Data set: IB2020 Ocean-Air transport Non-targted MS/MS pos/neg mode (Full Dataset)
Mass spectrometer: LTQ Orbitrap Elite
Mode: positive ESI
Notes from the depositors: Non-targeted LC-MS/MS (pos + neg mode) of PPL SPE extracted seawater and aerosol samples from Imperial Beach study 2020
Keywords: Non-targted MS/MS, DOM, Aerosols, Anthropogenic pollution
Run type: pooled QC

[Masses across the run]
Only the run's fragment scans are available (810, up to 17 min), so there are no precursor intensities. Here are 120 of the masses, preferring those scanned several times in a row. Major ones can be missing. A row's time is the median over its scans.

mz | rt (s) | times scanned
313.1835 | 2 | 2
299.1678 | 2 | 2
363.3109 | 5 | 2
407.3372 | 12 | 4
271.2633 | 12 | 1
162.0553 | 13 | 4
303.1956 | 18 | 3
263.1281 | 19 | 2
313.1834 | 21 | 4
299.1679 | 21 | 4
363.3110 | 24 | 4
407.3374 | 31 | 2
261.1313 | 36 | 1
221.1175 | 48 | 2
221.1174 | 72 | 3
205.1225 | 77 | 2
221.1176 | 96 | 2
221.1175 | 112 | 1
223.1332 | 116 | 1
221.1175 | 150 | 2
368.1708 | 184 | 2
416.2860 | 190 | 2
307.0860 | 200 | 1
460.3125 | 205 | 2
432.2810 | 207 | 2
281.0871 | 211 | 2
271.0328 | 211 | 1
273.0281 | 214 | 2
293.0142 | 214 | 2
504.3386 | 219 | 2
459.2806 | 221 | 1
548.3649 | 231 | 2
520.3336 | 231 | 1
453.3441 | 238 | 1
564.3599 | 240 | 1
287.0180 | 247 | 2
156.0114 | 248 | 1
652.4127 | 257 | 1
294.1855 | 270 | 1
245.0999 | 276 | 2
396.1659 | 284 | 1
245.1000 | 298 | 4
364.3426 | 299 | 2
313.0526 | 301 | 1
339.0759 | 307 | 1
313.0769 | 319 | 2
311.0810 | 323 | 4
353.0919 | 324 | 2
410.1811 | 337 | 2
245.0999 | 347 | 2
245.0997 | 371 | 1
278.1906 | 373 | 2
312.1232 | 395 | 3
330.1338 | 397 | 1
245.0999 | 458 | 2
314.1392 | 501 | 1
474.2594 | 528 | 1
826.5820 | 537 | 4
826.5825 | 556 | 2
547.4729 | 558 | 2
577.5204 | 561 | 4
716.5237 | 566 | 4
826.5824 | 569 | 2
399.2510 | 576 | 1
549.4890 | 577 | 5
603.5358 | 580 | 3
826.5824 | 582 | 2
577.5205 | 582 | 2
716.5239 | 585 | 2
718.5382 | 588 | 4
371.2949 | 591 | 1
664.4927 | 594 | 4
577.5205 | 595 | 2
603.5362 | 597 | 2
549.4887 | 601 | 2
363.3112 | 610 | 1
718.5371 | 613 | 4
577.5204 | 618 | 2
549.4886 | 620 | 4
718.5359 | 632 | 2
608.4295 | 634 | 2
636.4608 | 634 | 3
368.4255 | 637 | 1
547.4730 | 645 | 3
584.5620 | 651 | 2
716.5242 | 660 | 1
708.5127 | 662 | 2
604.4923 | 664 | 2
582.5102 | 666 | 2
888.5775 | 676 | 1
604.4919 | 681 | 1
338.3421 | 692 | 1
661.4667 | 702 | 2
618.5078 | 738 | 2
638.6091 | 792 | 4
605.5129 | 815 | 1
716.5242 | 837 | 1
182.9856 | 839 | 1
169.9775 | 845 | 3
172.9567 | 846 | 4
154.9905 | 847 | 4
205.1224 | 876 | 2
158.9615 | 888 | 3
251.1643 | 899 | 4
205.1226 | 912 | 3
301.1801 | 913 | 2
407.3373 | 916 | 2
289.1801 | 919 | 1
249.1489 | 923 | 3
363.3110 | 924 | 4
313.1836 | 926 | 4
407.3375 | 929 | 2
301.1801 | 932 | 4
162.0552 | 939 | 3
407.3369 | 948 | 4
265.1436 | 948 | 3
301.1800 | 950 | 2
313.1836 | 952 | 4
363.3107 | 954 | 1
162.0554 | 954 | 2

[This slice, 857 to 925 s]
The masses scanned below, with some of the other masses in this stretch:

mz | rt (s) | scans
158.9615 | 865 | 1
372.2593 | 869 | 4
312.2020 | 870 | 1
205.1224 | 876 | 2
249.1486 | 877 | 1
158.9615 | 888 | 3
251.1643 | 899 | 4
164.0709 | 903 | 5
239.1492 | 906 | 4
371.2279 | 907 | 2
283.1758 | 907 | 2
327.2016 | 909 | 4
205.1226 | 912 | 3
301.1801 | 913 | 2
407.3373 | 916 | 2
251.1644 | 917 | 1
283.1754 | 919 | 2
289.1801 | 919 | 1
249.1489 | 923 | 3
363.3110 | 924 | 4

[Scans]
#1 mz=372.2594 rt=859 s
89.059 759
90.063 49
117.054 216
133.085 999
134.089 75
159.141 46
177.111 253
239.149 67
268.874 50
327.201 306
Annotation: Likely formula C16H34O8 ([M+NH4]+, ion C16H38NO8+). (p = 0.96). Likely class: Organooxygen compounds.
Peak formulas, by exact mass:
- m/z 89.059 C4H9O2+
- m/z 117.054 C5H9O3+
- m/z 177.111 C8H17O4+
- m/z 239.149 C10H23O6+
- m/z 327.201 C14H31O8+ (C2H7N lost)

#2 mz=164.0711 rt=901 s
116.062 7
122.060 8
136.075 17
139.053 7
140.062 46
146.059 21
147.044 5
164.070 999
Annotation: Ion formula probably C9H10NO2+.

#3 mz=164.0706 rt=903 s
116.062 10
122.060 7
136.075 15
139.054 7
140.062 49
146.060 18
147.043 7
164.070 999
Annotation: Ion formula probably C9H10NO2+.

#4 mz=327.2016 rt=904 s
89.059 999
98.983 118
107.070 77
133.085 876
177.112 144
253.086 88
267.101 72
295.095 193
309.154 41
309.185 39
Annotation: [M+H]+ of C14H30O8; probably heptaethylene glycol, OCCOCCOCCOCCOCCOCCOCCO or a near isomer. (p = 0.82).
Structure candidates for C14H30O8 [M+H]+, most likely first:
- heptaethylene glycol, OCCOCCOCCOCCOCCOCCOCCO (44%)
- not listed (56%)
Peak formulas, by exact mass:
- m/z 89.059 C4H9O2+
- m/z 107.070 C4H11O3+
- m/z 177.112 C8H17O4+

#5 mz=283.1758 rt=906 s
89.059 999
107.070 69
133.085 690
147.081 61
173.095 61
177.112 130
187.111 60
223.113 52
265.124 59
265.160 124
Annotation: Formula candidates: C12H27O7+, score 0.67. If right, neutral C12H26O7, [M+H]+. Assuming C12H27O7+: peaks explained: 177.112 C8H17O4+, 147.081 C10H11O+, 107.070 C4H11O3+, 89.059 C4H9O2+. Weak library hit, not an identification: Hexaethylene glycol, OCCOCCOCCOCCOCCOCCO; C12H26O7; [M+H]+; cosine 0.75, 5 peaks.

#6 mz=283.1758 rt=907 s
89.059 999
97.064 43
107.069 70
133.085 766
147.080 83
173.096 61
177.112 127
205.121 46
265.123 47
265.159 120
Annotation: Formula candidates: C12H27O7+, score 0.66. If right, neutral C12H26O7, [M+H]+. Assuming C12H27O7+: fragments: 177.112 C8H17O4+, 147.080 C10H11O+, 107.069 C4H11O3+, 97.064 C6H9O+, 89.059 C4H9O2+. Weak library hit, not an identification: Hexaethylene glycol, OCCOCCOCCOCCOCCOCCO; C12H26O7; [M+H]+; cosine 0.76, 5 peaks.

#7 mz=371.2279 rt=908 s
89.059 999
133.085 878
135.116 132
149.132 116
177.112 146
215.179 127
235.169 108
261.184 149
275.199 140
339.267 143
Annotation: [M+H]+ of C16H34O9; probably Octaethylene glycol, OCCOCCOCCOCCOCCOCCOCCOCCO or a near isomer. (p = 0.84).
Structure candidates for C16H34O9 [M+H]+, most likely first:
- Octaethylene glycol, OCCOCCOCCOCCOCCOCCOCCOCCO (36%)
- not listed (64%)
Peak formulas, by exact mass:
- m/z 89.059 C4H9O2+
- m/z 135.116 C10H15+
- m/z 149.132 C11H17+
- m/z 177.112 C8H17O4+
- m/z 235.169 C15H23O2+

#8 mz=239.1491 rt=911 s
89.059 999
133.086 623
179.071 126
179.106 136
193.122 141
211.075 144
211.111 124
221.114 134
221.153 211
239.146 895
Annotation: Small ions: 89.059 C4H9O2+. Often a marker: 89.059 (polyethylene glycol unit); isomers are possible. Formula candidates: C10H23O6+, score 0.31. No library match.

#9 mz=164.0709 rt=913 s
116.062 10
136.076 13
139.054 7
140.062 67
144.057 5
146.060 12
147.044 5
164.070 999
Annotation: Ion formula probably C9H10NO2+.

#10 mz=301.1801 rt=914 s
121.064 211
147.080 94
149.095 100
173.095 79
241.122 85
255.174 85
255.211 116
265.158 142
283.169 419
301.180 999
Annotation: The ion is C19H25O3+. (p = 1.00).
Structure candidates for C19H24O3 [M+H]+, most likely first:
- CC12C=CC(=O)C=C1CCC1C2C(O)CC2(C)C(=O)CCC12 (12%)
- Testolactone, CC12CCC3C(CCC4=CC(=O)C=CC43C)C1CCC(=O)O2 (5%)
- not listed (83%)
Peak formulas, by exact mass:
- m/z 121.064 C8H9O+
- m/z 147.080 C10H11O+
- m/z 149.095 C10H13O+
- m/z 173.095 C12H13O+
- m/z 241.122 C16H17O2+ (C3H8O lost)
- m/z 255.174 C18H23O+ (CH2O2 lost)
- m/z 265.158 C19H21O+ (2 H2O lost)
- m/z 301.180 C19H25O3+ precursor

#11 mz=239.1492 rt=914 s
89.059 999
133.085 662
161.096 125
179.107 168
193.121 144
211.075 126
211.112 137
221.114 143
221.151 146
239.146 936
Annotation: Small ions: 89.059 C4H9O2+. Often a marker: 89.059 (polyethylene glycol unit); isomers are possible. Formula candidates: C10H23O6+, score 0.14. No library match.

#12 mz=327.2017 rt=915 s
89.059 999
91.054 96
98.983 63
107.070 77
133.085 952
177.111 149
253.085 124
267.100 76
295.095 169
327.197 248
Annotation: [M+H]+ of C14H30O8; probably heptaethylene glycol, OCCOCCOCCOCCOCCOCCOCCO or a near isomer. (p = 0.83).
Structure candidates for C14H30O8 [M+H]+, most likely first:
- heptaethylene glycol, OCCOCCOCCOCCOCCOCCOCCO (45%)
- not listed (55%)
Peak formulas, by exact mass:
- m/z 89.059 C4H9O2+
- m/z 91.054 C7H7+
- m/z 107.070 C4H11O3+
- m/z 177.111 C8H17O4+
- m/z 327.197 C14H31O8+ precursor

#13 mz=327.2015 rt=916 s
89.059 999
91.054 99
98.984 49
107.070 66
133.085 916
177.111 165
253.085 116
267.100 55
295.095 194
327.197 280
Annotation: [M+H]+ of C14H30O8; probably heptaethylene glycol, OCCOCCOCCOCCOCCOCCOCCO or a near isomer. (p = 0.83).
Structure candidates for C14H30O8 [M+H]+, most likely first:
- heptaethylene glycol, OCCOCCOCCOCCOCCOCCOCCO (45%)
- not listed (55%)
Peak formulas, by exact mass:
- m/z 89.059 C4H9O2+
- m/z 91.054 C7H7+
- m/z 107.070 C4H11O3+
- m/z 177.111 C8H17O4+
- m/z 327.197 C14H31O8+ precursor

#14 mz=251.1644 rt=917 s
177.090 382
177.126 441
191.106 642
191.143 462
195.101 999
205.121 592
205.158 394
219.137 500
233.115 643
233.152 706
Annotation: Mass differences fit H2O to 233.152, CH4O to 219.137, C2H6O to 205.121, C4H8 to 195.101. Formula: undetermined. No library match.

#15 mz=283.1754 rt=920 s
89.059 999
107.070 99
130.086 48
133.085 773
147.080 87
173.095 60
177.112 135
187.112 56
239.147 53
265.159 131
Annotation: Formula candidates: C12H27O7+, score 0.59. If right, neutral C12H26O7, [M+H]+. Assuming C12H27O7+: fragments: 239.147 C10H23O6+, 177.112 C8H17O4+, 147.080 C10H11O+, 107.070 C4H11O3+, 89.059 C4H9O2+. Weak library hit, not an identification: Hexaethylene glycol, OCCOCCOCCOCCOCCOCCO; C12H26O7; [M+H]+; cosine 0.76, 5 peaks.

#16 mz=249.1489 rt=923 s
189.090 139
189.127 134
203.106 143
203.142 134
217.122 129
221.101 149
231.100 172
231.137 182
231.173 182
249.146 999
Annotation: Likely formula C15H20O3 ([M+H]+, ion C15H21O3+). (p = 0.85).
Peak formulas, by exact mass:
- m/z 189.090 C12H13O2+ (C3H8O lost)
- m/z 189.127 C13H17O+ (C2H4O2 lost)
- m/z 203.106 C13H15O2+ (C2H6O lost)
- m/z 203.142 C14H19O+ (CH2O2 lost)
- m/z 217.122 C14H17O2+ (CH4O lost)
- m/z 231.137 C15H19O2+ (H2O lost)
- m/z 249.146 C15H21O3+ precursor

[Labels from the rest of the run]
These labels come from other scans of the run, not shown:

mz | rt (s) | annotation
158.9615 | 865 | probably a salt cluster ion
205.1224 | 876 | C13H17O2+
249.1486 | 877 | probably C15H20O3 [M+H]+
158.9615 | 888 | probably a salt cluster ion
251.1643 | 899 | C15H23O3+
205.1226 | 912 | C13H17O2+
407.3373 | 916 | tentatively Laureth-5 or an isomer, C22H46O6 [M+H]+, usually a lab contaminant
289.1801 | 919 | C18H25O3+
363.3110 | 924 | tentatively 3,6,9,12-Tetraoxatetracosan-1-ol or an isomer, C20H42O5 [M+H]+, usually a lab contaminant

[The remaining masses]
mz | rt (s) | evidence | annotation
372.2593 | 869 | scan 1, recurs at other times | probably C16H34O8 [M+NH4]+ (perhaps background, or a peak's tail)
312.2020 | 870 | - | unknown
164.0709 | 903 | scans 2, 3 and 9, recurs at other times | tentatively C9H10NO2+ (perhaps background, or a peak's tail)
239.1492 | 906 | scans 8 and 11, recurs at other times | unknown (perhaps background, or a peak's tail)
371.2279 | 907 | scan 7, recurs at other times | likely Octaethylene glycol or an isomer, C16H34O9 [M+H]+, usually a lab contaminant (perhaps background, or a peak's tail)
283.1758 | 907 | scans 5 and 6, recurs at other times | unknown (perhaps background, or a peak's tail)
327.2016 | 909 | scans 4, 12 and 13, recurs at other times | likely heptaethylene glycol or an isomer, C14H30O8 [M+H]+, usually a lab contaminant (perhaps background, or a peak's tail)
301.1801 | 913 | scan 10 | C19H25O3+
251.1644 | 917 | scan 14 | unknown
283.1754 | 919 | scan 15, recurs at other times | unknown (perhaps background, or a peak's tail)
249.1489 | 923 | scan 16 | probably C15H20O3 [M+H]+